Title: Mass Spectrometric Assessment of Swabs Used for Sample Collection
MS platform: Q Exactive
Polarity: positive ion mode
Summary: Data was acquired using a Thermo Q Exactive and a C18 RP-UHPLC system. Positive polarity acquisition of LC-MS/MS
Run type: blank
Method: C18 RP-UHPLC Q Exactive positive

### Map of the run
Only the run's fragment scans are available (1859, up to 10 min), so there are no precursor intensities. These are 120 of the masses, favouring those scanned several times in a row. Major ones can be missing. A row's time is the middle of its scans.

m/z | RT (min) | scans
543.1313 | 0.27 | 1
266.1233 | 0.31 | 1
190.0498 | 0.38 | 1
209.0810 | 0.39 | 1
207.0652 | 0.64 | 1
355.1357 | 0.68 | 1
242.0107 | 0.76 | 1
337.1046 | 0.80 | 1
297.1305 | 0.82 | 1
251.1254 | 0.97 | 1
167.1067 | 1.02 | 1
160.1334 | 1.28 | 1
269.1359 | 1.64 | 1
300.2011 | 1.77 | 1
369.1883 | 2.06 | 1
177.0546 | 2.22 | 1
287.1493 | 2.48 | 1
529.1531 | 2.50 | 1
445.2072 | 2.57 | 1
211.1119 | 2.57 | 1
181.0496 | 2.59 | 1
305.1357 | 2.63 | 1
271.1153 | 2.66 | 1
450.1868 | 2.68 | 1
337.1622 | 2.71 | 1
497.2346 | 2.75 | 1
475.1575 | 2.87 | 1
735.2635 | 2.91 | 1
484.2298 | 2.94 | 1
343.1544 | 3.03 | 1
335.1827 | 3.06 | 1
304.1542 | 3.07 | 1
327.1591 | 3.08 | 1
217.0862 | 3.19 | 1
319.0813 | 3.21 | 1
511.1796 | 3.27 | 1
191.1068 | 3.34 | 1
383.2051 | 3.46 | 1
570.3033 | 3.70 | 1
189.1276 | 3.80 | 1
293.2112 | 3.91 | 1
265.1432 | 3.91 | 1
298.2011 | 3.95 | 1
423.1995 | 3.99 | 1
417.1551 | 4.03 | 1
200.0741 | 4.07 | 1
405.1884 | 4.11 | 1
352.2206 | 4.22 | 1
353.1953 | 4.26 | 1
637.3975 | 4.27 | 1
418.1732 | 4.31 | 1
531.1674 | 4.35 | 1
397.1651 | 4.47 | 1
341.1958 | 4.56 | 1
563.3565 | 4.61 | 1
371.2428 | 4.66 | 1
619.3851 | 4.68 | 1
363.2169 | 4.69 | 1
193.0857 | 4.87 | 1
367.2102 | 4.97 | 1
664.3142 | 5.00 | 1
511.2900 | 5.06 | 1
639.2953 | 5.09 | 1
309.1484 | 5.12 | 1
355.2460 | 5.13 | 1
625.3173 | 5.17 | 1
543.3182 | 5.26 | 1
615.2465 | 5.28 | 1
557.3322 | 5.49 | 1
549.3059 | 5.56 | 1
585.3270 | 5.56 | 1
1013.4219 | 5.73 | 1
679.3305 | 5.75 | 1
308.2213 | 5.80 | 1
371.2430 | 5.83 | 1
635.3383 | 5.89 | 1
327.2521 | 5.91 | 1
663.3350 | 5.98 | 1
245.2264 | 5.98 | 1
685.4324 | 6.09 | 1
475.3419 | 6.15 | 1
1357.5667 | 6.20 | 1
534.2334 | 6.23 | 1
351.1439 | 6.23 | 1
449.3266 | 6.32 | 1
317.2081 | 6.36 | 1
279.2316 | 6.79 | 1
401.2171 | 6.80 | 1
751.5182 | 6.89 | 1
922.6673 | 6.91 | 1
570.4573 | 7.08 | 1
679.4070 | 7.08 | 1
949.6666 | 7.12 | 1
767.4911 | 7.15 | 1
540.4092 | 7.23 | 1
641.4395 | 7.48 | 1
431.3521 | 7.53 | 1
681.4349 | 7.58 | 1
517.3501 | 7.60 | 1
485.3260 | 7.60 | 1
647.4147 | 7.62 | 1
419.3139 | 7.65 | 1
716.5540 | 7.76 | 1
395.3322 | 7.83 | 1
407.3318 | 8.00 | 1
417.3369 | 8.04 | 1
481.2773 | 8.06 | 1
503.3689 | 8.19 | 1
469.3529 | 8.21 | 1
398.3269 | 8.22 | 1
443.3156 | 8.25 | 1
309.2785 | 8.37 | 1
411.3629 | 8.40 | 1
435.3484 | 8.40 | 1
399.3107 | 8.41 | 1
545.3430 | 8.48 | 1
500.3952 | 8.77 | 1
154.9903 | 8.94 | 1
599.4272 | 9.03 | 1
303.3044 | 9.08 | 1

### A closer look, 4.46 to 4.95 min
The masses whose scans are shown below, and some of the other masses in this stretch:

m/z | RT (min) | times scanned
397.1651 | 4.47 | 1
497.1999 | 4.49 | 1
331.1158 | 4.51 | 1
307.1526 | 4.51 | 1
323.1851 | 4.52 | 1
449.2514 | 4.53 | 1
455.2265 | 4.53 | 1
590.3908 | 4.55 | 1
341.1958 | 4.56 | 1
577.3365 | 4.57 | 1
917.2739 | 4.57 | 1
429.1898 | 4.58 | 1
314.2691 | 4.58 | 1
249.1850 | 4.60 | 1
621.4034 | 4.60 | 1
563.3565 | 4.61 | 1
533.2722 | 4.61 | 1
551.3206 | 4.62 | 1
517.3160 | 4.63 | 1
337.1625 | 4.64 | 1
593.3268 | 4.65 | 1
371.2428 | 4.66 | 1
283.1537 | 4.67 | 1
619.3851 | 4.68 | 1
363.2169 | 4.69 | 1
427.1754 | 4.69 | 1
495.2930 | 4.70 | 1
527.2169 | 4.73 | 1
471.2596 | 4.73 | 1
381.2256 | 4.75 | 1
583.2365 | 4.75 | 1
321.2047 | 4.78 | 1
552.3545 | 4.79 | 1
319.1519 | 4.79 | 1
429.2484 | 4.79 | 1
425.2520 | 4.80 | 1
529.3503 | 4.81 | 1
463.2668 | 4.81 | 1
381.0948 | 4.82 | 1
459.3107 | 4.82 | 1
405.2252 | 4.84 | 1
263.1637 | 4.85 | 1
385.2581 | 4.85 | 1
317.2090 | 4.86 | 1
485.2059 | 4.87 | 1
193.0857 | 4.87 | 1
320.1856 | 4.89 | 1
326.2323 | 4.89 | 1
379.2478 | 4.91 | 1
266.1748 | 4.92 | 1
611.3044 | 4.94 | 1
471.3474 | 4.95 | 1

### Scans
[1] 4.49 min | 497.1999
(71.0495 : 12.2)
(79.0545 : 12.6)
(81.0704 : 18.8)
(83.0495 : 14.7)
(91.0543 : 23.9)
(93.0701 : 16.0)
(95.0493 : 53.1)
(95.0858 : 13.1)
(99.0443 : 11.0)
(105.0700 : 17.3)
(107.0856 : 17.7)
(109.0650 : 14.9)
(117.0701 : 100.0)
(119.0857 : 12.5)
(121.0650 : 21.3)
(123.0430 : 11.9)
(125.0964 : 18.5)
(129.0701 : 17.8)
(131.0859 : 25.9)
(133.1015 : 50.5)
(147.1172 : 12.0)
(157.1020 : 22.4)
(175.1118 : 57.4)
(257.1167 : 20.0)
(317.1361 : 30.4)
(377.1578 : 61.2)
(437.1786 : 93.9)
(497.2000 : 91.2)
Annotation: Ion C22H34NaO11+, likely [M+Na]+ of C22H34O11; structure open.
Peak assignments: 497.2000 = precursor | 437.1786 = C20H30NaO9+ (C2H4O2 lost) | 377.1578 = C18H26NaO7+ | 317.1361 = C16H22NaO5+ | 257.1167 = C16H17O3+ | 175.1118 = C12H15O+ | 157.1020 = C12H13+ | 147.1172 = C11H15+ | 131.0859 = C10H11+ | 129.0701 = C10H9+ | 121.0650 = C8H9O+ | 119.0857 = C9H11+ | 117.0701 = C9H9+ | 109.0650 = C7H9O+ | 107.0856 = C8H11+ | 105.0700 = C8H9+ | 99.0443 = C5H7O2+ | 95.0858 = C7H11+ | 95.0493 = C6H7O+ | 93.0701 = C7H9+ | 91.0543 = C7H7+ | 83.0495 = C5H7O+ | 81.0704 = C6H9+ | 79.0545 = C6H7+ | 71.0495 = C4H7O+

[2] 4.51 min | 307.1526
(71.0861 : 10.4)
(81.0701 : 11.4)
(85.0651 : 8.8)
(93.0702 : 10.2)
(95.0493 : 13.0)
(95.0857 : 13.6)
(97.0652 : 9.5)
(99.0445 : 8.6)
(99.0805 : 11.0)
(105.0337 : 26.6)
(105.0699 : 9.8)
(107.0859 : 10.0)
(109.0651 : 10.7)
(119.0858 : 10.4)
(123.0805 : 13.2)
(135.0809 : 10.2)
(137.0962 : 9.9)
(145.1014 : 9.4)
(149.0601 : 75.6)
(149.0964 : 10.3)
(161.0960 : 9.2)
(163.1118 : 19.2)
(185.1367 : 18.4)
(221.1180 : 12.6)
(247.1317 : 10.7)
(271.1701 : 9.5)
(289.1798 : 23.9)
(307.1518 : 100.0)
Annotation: Ion formula C15H24NaO5+; adduct and structure open. This ion alone may not settle the call.
Peak assignments: 307.1518 = precursor | 247.1317 = C13H20NaO3+ (C2H4O2 lost) | 221.1180 = C13H17O3+ | 163.1118 = C11H15O+ | 161.0960 = C11H13O+ | 149.0964 = C10H13O+ | 149.0601 = C9H9O2+ | 145.1014 = C11H13+ | 137.0962 = C9H13O+ | 135.0809 = C9H11O+ | 123.0805 = C8H11O+ | 119.0858 = C9H11+ | 109.0651 = C7H9O+ | 107.0859 = C8H11+ | 105.0699 = C8H9+ | 105.0337 = C7H5O+ | 99.0805 = C6H11O+ | 99.0445 = C5H7O2+ | 97.0652 = C6H9O+ | 95.0857 = C7H11+ | 95.0493 = C6H7O+ | 93.0702 = C7H9+ | 85.0651 = C5H9O+ | 81.0701 = C6H9+ | 71.0861 = C5H11+

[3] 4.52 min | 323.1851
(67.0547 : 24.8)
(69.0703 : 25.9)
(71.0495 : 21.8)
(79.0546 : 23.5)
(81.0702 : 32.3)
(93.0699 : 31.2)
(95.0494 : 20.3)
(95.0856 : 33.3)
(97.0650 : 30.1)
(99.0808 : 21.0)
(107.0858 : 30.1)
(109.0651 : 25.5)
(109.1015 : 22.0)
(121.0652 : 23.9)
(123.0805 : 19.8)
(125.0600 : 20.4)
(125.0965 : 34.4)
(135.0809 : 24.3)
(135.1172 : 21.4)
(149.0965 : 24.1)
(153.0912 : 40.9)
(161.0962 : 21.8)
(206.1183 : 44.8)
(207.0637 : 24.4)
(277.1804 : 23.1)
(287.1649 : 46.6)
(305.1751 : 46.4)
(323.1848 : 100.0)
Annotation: Ion formula C18H27O5+; adduct and structure open.
Peak assignments: 323.1848 = precursor | 305.1751 = C18H25O4+ (H2O lost) | 287.1649 = C18H23O3+ (2 H2O lost) | 277.1804 = C17H25O3+ (CH2O2 lost) | 161.0962 = C11H13O+ | 153.0912 = C9H13O2+ | 149.0965 = C10H13O+ | 135.1172 = C10H15+ | 135.0809 = C9H11O+ | 125.0600 = C7H9O2+ | 123.0805 = C8H11O+ | 121.0652 = C8H9O+ | 109.1015 = C8H13+ | 109.0651 = C7H9O+ | 107.0858 = C8H11+ | 99.0808 = C6H11O+ | 97.0650 = C6H9O+ | 95.0856 = C7H11+ | 95.0494 = C6H7O+ | 93.0699 = C7H9+ | 81.0702 = C6H9+ | 79.0546 = C6H7+ | 71.0495 = C4H7O+ | 69.0703 = C5H9+ | 67.0547 = C5H7+

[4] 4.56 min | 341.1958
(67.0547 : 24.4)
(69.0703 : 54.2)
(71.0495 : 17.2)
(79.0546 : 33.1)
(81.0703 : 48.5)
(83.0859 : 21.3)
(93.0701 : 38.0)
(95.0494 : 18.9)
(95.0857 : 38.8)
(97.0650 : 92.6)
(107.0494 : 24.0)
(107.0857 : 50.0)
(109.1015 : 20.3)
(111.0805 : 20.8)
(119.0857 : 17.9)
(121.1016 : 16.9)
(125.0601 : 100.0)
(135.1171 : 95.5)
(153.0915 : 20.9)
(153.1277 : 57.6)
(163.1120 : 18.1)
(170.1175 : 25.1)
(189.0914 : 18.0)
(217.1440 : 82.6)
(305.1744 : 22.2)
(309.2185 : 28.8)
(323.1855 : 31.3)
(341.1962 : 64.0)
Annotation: Ion formula C18H29O6+; adduct and structure open.
Peak assignments: 341.1962 = precursor | 323.1855 = C18H27O5+ (H2O lost) | 305.1744 = C18H25O4+ (2 H2O lost) | 217.1440 = C11H21O4+ | 163.1120 = C11H15O+ | 153.1277 = C10H17O+ | 153.0915 = C9H13O2+ | 135.1171 = C10H15+ | 125.0601 = C7H9O2+ | 119.0857 = C9H11+ | 111.0805 = C7H11O+ | 109.1015 = C8H13+ | 107.0857 = C8H11+ | 107.0494 = C7H7O+ | 97.0650 = C6H9O+ | 95.0857 = C7H11+ | 95.0494 = C6H7O+ | 93.0701 = C7H9+ | 83.0859 = C6H11+ | 81.0703 = C6H9+ | 79.0546 = C6H7+ | 71.0495 = C4H7O+ | 69.0703 = C5H9+ | 67.0547 = C5H7+

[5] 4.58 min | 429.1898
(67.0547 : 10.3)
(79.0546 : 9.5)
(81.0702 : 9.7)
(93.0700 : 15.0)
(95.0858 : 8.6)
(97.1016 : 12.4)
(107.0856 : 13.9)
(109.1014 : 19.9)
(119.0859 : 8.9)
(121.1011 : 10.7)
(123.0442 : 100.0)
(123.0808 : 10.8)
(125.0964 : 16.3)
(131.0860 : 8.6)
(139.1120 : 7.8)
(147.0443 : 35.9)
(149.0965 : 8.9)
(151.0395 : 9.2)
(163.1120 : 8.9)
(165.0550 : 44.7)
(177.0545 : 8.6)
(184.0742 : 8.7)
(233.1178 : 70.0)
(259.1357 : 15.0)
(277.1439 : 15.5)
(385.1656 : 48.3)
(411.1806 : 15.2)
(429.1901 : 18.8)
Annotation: Ion formula C24H29O7+; adduct and structure open.
Peak assignments: 429.1901 = precursor | 411.1806 = C24H27O6+ (H2O lost) | 385.1656 = C22H25O6+ (C2H4O lost) | 277.1439 = C16H21O4+ | 233.1178 = C14H17O3+ | 177.0545 = C10H9O3+ | 165.0550 = C9H9O3+ | 163.1120 = C11H15O+ | 151.0395 = C8H7O3+ | 149.0965 = C10H13O+ | 147.0443 = C9H7O2+ | 139.1120 = C9H15O+ | 131.0860 = C10H11+ | 123.0808 = C8H11O+ | 123.0442 = C7H7O2+ | 119.0859 = C9H11+ | 109.1014 = C8H13+ | 107.0856 = C8H11+ | 97.1016 = C7H13+ | 95.0858 = C7H11+ | 93.0700 = C7H9+ | 81.0702 = C6H9+ | 79.0546 = C6H7+ | 67.0547 = C5H7+

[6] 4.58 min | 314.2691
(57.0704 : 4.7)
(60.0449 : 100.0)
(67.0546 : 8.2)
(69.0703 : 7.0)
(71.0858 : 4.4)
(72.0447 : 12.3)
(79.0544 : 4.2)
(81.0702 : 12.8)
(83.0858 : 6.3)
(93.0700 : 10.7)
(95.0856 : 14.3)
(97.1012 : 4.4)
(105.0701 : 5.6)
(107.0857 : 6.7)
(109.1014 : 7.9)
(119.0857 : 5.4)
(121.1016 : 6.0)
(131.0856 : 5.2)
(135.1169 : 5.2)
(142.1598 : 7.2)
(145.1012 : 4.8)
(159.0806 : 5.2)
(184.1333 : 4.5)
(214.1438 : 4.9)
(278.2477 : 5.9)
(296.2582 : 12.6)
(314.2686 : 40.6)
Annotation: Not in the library, but it fragments like 3-hydroxyhexadecanoyl glycine (CCCCCCCCCCCCCC(O)CC(=O)NCC(=O)O) offset by -15.9949 = -O. That gives C18H35NO3 ([M+H]+). Treat the relationship as a lead only.
Peak assignments: 314.2686 = precursor | 296.2582 = C18H34NO2+ (H2O lost) | 135.1169 = C10H15+ | 109.1014 = C8H13+ | 107.0857 = C8H11+ | 97.1012 = C7H13+ | 95.0856 = C7H11+ | 93.0700 = C7H9+ | 83.0858 = C6H11+ | 81.0702 = C6H9+ | 79.0544 = C6H7+ | 71.0858 = C5H11+ | 69.0703 = C5H9+ | 67.0546 = C5H7+ | 60.0449 = C2H6NO+ | 57.0704 = C4H9+

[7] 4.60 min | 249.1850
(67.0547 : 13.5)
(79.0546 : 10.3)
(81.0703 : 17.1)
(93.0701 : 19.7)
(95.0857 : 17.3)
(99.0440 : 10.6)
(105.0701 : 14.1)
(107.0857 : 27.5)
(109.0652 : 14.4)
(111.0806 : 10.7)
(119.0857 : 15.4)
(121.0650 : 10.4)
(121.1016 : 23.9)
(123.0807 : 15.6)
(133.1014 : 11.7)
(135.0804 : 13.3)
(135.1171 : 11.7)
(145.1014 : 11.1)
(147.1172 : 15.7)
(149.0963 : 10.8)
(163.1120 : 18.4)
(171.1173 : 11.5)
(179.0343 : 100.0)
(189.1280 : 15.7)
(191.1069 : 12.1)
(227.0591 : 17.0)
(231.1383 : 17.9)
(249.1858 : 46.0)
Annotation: Ion formula C16H25O2+; adduct and structure open.
Peak assignments: 249.1858 = precursor | 191.1069 = C12H15O2+ (C4H10 lost) | 189.1280 = C13H17O+ (C3H8O lost) | 171.1173 = C13H15+ | 163.1120 = C11H15O+ (C5H10O lost) | 149.0963 = C10H13O+ | 147.1172 = C11H15+ | 145.1014 = C11H13+ | 135.1171 = C10H15+ | 135.0804 = C9H11O+ | 123.0807 = C8H11O+ | 121.0650 = C8H9O+ | 119.0857 = C9H11+ | 111.0806 = C7H11O+ | 109.0652 = C7H9O+ | 107.0857 = C8H11+ | 105.0701 = C8H9+ | 99.0440 = C5H7O2+ | 95.0857 = C7H11+ | 93.0701 = C7H9+ | 81.0703 = C6H9+ | 79.0546 = C6H7+ | 67.0547 = C5H7+

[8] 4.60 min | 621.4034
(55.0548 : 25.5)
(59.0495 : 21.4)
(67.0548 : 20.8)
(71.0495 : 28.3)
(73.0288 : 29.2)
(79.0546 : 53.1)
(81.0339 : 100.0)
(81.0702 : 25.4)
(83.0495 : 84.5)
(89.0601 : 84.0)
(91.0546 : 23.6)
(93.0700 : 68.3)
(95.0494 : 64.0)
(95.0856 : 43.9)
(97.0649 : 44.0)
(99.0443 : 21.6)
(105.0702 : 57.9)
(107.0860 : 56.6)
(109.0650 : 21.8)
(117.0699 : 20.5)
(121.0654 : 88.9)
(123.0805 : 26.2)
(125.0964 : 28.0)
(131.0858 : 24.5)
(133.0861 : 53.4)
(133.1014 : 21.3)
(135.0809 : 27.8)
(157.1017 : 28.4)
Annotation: Fragments with one fitting formula: 157.1017 C12H13+, 135.0809 C9H11O+, 131.0858 C10H11+, 123.0805 C8H11O+, 121.0654 C8H9O+, 117.0699 C9H9+, 109.0650 C7H9O+, 107.0860 C8H11+, 105.0702 C8H9+, 99.0443 C5H7O2+, 97.0649 C6H9O+, 95.0856 C7H11+, 95.0494 C6H7O+, 93.0700 C7H9+, 91.0546 C7H7+, 89.0601 C4H9O2+, 83.0495 C5H7O+, 81.0702 C6H9+, 81.0339 C5H5O+, 79.0546 C6H7+, 73.0288 C3H5O2+, 71.0495 C4H7O+, 67.0548 C5H7+, 59.0495 C3H7O+, 55.0548 C4H7+. Possible markers: 91.0546 (benzyl or tropylium), 89.0601 (polyethylene glycol unit).

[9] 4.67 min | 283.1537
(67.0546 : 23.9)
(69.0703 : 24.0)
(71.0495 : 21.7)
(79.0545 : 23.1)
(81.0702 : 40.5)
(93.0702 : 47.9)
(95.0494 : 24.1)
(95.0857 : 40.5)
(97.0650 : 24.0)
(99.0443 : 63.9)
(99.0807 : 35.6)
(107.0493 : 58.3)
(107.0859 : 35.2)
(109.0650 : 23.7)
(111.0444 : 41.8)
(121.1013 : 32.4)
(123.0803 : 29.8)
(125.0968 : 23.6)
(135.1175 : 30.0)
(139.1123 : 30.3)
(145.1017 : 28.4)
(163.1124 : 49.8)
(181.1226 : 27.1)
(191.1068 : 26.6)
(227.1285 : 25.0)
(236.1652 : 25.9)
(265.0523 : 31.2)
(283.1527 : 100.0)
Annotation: Ion formula C15H23O5+; adduct and structure open.
Peak assignments: 283.1527 = precursor | 227.1285 = C12H19O4+ (C3H4O lost) | 191.1068 = C12H15O2+ (C3H8O3 lost) | 181.1226 = C11H17O2+ | 163.1124 = C11H15O+ | 145.1017 = C11H13+ | 139.1123 = C9H15O+ | 135.1175 = C10H15+ | 123.0803 = C8H11O+ | 111.0444 = C6H7O2+ | 109.0650 = C7H9O+ | 107.0859 = C8H11+ | 107.0493 = C7H7O+ | 99.0807 = C6H11O+ | 99.0443 = C5H7O2+ | 97.0650 = C6H9O+ | 95.0857 = C7H11+ | 95.0494 = C6H7O+ | 93.0702 = C7H9+ | 81.0702 = C6H9+ | 79.0545 = C6H7+ | 71.0495 = C4H7O+ | 69.0703 = C5H9+ | 67.0546 = C5H7+

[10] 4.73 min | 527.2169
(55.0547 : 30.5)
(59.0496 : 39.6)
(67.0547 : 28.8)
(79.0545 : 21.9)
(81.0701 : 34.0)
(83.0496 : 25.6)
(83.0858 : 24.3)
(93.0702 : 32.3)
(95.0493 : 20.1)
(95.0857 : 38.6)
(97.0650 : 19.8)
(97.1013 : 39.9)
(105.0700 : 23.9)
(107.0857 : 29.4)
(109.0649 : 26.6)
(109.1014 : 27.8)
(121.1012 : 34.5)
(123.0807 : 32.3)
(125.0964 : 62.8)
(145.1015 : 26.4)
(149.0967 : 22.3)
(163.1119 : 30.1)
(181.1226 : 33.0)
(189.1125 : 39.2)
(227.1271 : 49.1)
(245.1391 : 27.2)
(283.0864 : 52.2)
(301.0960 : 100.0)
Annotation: Tentative formulas, best first: C31H31N2O6+ 0.14. Fragments with one fitting formula: 163.1119 C11H15O+, 149.0967 C10H13O+, 145.1015 C11H13+, 123.0807 C8H11O+, 109.1014 C8H13+, 109.0649 C7H9O+, 107.0857 C8H11+, 105.0700 C8H9+, 97.1013 C7H13+, 97.0650 C6H9O+, 95.0857 C7H11+, 95.0493 C6H7O+, 93.0702 C7H9+, 83.0858 C6H11+, 83.0496 C5H7O+, 81.0701 C6H9+, 79.0545 C6H7+, 67.0547 C5H7+, 59.0496 C3H7O+, 55.0547 C4H7+.

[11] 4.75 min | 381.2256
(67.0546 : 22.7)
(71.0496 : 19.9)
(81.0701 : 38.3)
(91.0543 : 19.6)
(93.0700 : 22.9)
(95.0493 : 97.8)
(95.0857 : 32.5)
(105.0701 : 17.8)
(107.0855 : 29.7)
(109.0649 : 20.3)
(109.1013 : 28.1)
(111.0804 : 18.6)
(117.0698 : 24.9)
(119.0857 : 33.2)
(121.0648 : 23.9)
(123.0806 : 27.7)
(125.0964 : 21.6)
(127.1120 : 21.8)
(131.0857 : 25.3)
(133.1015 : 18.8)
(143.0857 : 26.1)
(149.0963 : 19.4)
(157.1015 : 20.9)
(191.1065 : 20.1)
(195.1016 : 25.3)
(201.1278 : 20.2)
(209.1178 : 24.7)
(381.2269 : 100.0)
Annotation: Level 3: related to the [M+H]+ ion of 5-[5-(acetyloxymethyl)-1,2,4a-trimethyl-7-oxo-3,4,8,8a-tetrahydro-2H-naphthalen-1-yl]-3-methylpentanoic acid, CC(=O)OCC1=CC(=O)CC2C1(C)CCC(C)C2(C)CCC(C)CC(=O)O, with +O -CH2 (+1.9793 Da). Formula C21H32O6, [M+H]+. The formula is firmer than the structure.
Peak assignments: 381.2269 = precursor | 201.1278 = C14H17O+ | 157.1015 = C12H13+ | 149.0963 = C10H13O+ | 143.0857 = C11H11+ | 131.0857 = C10H11+ | 123.0806 = C8H11O+ | 121.0648 = C8H9O+ | 119.0857 = C9H11+ | 117.0698 = C9H9+ | 111.0804 = C7H11O+ | 109.1013 = C8H13+ | 109.0649 = C7H9O+ | 107.0855 = C8H11+ | 105.0701 = C8H9+ | 95.0857 = C7H11+ | 95.0493 = C6H7O+ | 93.0700 = C7H9+ | 91.0543 = C7H7+ | 81.0701 = C6H9+ | 71.0496 = C4H7O+ | 67.0546 = C5H7+

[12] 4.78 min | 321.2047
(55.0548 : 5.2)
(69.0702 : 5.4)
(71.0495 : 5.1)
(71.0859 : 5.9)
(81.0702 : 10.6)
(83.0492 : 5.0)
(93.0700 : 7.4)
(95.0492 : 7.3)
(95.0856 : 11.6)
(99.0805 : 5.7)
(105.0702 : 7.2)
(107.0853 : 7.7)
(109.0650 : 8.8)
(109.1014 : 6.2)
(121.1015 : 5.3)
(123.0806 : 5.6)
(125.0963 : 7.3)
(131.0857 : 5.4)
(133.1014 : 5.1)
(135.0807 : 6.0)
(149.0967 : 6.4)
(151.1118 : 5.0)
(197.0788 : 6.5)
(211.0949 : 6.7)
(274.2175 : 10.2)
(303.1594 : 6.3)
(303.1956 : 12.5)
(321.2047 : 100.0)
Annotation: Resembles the [M+H-H2O]+ spectrum of FA 18:3;O2 (m/z 293.2111); the precursor differs by +CO. That gives C19H29O4+. The link is tentative.
Peak assignments: 321.2047 = precursor | 303.1956 = C19H27O3+ (H2O lost) | 151.1118 = C10H15O+ | 149.0967 = C10H13O+ | 135.0807 = C9H11O+ | 131.0857 = C10H11+ | 123.0806 = C8H11O+ | 109.1014 = C8H13+ | 109.0650 = C7H9O+ | 107.0853 = C8H11+ | 105.0702 = C8H9+ | 95.0856 = C7H11+ | 95.0492 = C6H7O+ | 93.0700 = C7H9+ | 83.0492 = C5H7O+ | 81.0702 = C6H9+ | 71.0495 = C4H7O+ | 69.0702 = C5H9+ | 55.0548 = C4H7+

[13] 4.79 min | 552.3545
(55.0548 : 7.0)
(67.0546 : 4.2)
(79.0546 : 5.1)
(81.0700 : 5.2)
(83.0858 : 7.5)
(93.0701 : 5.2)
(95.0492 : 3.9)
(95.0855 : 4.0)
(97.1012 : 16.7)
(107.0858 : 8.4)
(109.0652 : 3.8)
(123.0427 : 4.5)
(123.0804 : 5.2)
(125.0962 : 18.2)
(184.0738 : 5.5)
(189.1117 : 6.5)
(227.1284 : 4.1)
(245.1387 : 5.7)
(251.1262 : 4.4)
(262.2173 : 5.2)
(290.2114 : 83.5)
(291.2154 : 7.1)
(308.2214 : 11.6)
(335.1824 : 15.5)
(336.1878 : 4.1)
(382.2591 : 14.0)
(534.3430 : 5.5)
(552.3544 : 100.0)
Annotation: Fragments with one fitting formula: 107.0858 C8H11+, 97.1012 C7H13+, 93.0701 C7H9+, 83.0858 C6H11+, 81.0700 C6H9+, 79.0546 C6H7+, 67.0546 C5H7+, 55.0548 C4H7+.

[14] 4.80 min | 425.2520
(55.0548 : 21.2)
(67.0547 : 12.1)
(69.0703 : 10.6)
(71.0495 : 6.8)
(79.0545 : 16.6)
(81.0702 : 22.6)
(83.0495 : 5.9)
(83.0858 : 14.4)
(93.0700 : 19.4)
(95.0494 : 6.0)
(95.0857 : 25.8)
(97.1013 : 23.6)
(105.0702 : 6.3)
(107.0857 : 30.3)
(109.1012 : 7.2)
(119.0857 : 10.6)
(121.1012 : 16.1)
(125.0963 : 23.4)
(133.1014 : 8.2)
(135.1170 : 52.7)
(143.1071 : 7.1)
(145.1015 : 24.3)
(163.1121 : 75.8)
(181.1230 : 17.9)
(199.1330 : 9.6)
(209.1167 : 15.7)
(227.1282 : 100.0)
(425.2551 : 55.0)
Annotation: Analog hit: 2-[5-[2-[2-[5-(2-oxopropyl)oxolan-2-yl]propanoyloxy]butyl]oxolan-2-yl]propanoic acid | CCC(CC1CCC(C(C)C(=O)O)O1)OC(=O)C(C)C1CCC(CC(C)=O)O1 | [M+H-H2O]+ | delta +44.0262 | +C2H4O. Ion formula C23H37O7+. The formula is firmer than the structure.
Peak assignments: 425.2551 = precursor | 227.1282 = C12H19O4+ | 209.1167 = C12H17O3+ | 199.1330 = C11H19O3+ | 181.1230 = C11H17O2+ | 163.1121 = C11H15O+ | 145.1015 = C11H13+ | 135.1170 = C10H15+ | 119.0857 = C9H11+ | 109.1012 = C8H13+ | 107.0857 = C8H11+ | 105.0702 = C8H9+ | 97.1013 = C7H13+ | 95.0857 = C7H11+ | 95.0494 = C6H7O+ | 93.0700 = C7H9+ | 83.0495 = C5H7O+ | 81.0702 = C6H9+ | 79.0545 = C6H7+ | 71.0495 = C4H7O+ | 69.0703 = C5H9+ | 67.0547 = C5H7+ | 55.0548 = C4H7+

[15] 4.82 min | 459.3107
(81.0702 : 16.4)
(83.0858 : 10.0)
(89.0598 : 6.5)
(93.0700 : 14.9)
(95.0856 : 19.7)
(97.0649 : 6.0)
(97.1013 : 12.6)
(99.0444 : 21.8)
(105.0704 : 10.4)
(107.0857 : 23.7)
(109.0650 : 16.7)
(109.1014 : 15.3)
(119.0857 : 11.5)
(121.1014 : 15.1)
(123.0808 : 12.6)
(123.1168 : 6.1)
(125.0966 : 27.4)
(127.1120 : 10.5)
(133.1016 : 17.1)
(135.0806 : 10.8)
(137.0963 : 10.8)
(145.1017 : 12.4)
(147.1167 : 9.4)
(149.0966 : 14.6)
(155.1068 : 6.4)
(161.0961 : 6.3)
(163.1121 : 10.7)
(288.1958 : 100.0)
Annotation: Best ion formula, uncertain: C28H43O5+. This spectrum alone may not be enough to confirm it.
Peak assignments: 163.1121 = C11H15O+ | 161.0961 = C11H13O+ | 155.1068 = C9H15O2+ | 149.0966 = C10H13O+ | 147.1167 = C11H15+ | 145.1017 = C11H13+ | 137.0963 = C9H13O+ | 135.0806 = C9H11O+ | 127.1120 = C8H15O+ | 123.1168 = C9H15+ | 123.0808 = C8H11O+ | 119.0857 = C9H11+ | 109.1014 = C8H13+ | 109.0650 = C7H9O+ | 107.0857 = C8H11+ | 105.0704 = C8H9+ | 99.0444 = C5H7O2+ | 97.1013 = C7H13+ | 97.0649 = C6H9O+ | 95.0856 = C7H11+ | 93.0700 = C7H9+ | 83.0858 = C6H11+ | 81.0702 = C6H9+

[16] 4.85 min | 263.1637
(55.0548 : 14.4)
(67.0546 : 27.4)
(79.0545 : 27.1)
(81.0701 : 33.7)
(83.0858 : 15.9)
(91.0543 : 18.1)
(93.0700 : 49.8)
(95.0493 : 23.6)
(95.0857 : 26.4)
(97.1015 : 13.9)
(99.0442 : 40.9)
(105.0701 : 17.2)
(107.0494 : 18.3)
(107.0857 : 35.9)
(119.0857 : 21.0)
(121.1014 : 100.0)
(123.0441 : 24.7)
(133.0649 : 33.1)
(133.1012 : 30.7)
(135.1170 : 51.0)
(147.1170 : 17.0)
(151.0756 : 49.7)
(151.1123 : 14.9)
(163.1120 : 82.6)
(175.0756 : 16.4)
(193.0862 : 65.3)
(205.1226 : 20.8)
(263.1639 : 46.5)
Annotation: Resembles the [M+H-H2O]+ spectrum of FA 18:3;O2 (m/z 293.2111); the precursor differs by -C2H6. That gives C16H23O3+. The formula is firmer than the structure.
Peak assignments: 263.1639 = precursor | 205.1226 = C13H17O2+ (C3H6O lost) | 193.0862 = C11H13O3+ (C5H10 lost) | 175.0756 = C11H11O2+ (C5H12O lost) | 163.1120 = C11H15O+ | 147.1170 = C11H15+ | 135.1170 = C10H15+ | 133.0649 = C9H9O+ | 123.0441 = C7H7O2+ | 119.0857 = C9H11+ | 107.0857 = C8H11+ | 107.0494 = C7H7O+ | 105.0701 = C8H9+ | 97.1015 = C7H13+ | 95.0857 = C7H11+ | 95.0493 = C6H7O+ | 93.0700 = C7H9+ | 91.0543 = C7H7+ | 83.0858 = C6H11+ | 81.0701 = C6H9+ | 79.0545 = C6H7+ | 67.0546 = C5H7+ | 55.0548 = C4H7+

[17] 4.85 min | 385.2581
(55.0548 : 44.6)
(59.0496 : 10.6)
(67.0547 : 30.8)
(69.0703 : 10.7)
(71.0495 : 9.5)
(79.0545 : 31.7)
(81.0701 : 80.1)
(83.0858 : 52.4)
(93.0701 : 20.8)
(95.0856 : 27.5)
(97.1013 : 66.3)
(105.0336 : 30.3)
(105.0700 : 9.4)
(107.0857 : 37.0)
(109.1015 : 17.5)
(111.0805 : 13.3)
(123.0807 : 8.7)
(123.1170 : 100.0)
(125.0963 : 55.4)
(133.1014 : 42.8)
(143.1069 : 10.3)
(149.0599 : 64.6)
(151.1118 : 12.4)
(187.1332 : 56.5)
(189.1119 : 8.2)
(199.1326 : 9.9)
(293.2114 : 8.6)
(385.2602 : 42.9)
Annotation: Best ion formula, uncertain: C21H37O6+.
Peak assignments: 385.2602 = precursor | 293.2114 = C18H29O3+ (C3H8O3 lost) | 199.1326 = C11H19O3+ | 189.1119 = C9H17O4+ | 187.1332 = C10H19O3+ | 151.1118 = C10H15O+ | 149.0599 = C9H9O2+ | 143.1069 = C8H15O2+ | 123.1170 = C9H15+ | 123.0807 = C8H11O+ | 111.0805 = C7H11O+ | 109.1015 = C8H13+ | 107.0857 = C8H11+ | 105.0700 = C8H9+ | 105.0336 = C7H5O+ | 97.1013 = C7H13+ | 95.0856 = C7H11+ | 93.0701 = C7H9+ | 83.0858 = C6H11+ | 81.0701 = C6H9+ | 79.0545 = C6H7+ | 71.0495 = C4H7O+ | 69.0703 = C5H9+ | 67.0547 = C5H7+ | 59.0496 = C3H7O+ | 55.0548 = C4H7+

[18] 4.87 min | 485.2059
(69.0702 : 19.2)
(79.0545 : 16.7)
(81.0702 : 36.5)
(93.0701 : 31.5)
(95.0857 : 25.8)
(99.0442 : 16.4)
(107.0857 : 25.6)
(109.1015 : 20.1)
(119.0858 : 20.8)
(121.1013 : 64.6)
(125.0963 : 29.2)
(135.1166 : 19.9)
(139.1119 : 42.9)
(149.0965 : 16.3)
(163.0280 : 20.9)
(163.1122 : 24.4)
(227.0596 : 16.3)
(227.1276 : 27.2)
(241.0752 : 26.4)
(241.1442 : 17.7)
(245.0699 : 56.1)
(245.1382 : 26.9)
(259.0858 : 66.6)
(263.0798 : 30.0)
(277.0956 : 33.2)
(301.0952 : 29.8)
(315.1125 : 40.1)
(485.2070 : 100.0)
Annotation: Tentative formulas, best first: C21H33N4O7S+ 0.08. Fragments with one fitting formula: 163.1122 C11H15O+, 149.0965 C10H13O+, 139.1119 C9H15O+, 135.1166 C10H15+, 119.0858 C9H11+, 109.1015 C8H13+, 107.0857 C8H11+, 99.0442 C5H7O2+, 95.0857 C7H11+, 93.0701 C7H9+, 81.0702 C6H9+, 79.0545 C6H7+, 69.0702 C5H9+.

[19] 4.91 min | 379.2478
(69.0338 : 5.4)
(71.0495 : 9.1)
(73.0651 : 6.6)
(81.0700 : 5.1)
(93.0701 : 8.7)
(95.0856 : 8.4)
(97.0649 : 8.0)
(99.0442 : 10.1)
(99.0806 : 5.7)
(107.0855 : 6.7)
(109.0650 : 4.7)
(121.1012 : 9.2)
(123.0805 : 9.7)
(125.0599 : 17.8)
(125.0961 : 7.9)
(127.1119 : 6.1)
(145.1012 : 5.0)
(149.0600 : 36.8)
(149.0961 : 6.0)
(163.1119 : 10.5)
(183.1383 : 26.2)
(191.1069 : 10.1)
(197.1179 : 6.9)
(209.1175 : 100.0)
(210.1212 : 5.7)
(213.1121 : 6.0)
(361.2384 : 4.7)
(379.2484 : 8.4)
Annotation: Best ion formula, uncertain: C22H35O5+.
Peak assignments: 379.2484 = precursor | 361.2384 = C22H33O4+ (H2O lost) | 213.1121 = C11H17O4+ | 209.1175 = C12H17O3+ | 197.1179 = C11H17O3+ | 191.1069 = C12H15O2+ | 183.1383 = C11H19O2+ | 163.1119 = C11H15O+ | 149.0961 = C10H13O+ | 149.0600 = C9H9O2+ | 145.1012 = C11H13+ | 127.1119 = C8H15O+ | 125.0599 = C7H9O2+ | 123.0805 = C8H11O+ | 109.0650 = C7H9O+ | 107.0855 = C8H11+ | 99.0806 = C6H11O+ | 99.0442 = C5H7O2+ | 97.0649 = C6H9O+ | 95.0856 = C7H11+ | 93.0701 = C7H9+ | 81.0700 = C6H9+ | 73.0651 = C4H9O+ | 71.0495 = C4H7O+ | 69.0338 = C4H5O+

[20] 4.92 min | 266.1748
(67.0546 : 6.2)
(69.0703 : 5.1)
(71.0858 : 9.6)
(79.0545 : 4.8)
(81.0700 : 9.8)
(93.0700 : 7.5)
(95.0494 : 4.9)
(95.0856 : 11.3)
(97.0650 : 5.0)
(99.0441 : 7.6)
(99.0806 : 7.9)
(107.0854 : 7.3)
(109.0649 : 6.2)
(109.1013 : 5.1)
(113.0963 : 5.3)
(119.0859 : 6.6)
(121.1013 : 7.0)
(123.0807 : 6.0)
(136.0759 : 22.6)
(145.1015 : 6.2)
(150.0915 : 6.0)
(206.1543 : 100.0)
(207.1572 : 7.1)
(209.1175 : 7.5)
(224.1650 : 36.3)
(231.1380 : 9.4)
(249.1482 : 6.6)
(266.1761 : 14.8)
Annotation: Ion formula C15H24NO3+; adduct and structure open.
Peak assignments: 266.1761 = precursor | 249.1482 = C15H21O3+ (NH3 lost) | 231.1380 = C15H19O2+ (H2O + NH3 lost) | 224.1650 = C13H22NO2+ (C2H2O lost) | 209.1175 = C12H17O3+ (C3H7N lost) | 206.1543 = C13H20NO+ (C2H4O2 lost) | 150.0915 = C9H12NO+ | 145.1015 = C11H13+ | 136.0759 = C8H10NO+ | 123.0807 = C8H11O+ | 119.0859 = C9H11+ | 113.0963 = C7H13O+ | 109.1013 = C8H13+ | 109.0649 = C7H9O+ | 107.0854 = C8H11+ | 99.0806 = C6H11O+ | 99.0441 = C5H7O2+ | 97.0650 = C6H9O+ | 95.0856 = C7H11+ | 95.0494 = C6H7O+ | 93.0700 = C7H9+ | 81.0700 = C6H9+ | 79.0545 = C6H7+ | 71.0858 = C5H11+ | 69.0703 = C5H9+ | 67.0546 = C5H7+

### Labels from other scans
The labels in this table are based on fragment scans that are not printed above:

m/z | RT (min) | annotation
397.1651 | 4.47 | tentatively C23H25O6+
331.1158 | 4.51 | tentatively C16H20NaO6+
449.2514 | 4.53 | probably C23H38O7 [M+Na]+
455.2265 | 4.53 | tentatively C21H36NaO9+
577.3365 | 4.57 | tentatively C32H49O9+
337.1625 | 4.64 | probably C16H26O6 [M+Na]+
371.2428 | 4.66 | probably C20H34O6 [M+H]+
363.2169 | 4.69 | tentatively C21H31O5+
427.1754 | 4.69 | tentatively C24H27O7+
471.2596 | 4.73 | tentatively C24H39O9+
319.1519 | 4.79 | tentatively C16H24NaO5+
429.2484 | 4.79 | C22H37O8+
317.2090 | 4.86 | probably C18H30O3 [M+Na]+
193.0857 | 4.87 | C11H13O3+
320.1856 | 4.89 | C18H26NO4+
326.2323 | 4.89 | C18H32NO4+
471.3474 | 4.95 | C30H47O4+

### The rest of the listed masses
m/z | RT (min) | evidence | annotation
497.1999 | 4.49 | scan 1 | probably C22H34O11 [M+Na]+
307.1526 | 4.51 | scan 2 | probably C15H24NaO5+
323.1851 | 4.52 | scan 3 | C18H27O5+
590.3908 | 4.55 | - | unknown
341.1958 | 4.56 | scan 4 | C18H29O6+
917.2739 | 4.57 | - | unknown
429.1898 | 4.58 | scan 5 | C24H29O7+
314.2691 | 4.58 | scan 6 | probably C18H35NO3 [M+H]+
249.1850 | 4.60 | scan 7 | C16H25O2+
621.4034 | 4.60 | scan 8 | unknown
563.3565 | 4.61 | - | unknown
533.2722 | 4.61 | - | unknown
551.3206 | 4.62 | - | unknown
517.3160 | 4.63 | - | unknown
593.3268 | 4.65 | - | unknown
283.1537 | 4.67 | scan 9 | C15H23O5+
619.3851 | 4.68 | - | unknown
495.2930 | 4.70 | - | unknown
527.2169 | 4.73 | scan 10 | unknown
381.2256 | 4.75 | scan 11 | probably C21H32O6 [M+H]+
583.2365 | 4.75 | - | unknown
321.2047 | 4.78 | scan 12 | C19H29O4+
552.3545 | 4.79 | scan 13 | unknown
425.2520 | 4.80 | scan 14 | C23H37O7+
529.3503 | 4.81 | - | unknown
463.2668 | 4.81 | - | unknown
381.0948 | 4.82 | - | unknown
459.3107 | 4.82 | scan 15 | tentatively C28H43O5+
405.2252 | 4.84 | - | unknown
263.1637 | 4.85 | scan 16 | C16H23O3+
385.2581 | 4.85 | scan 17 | tentatively C21H37O6+
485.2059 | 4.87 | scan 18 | unknown
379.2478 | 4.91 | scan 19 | tentatively C22H35O5+
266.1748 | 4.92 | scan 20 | C15H24NO3+
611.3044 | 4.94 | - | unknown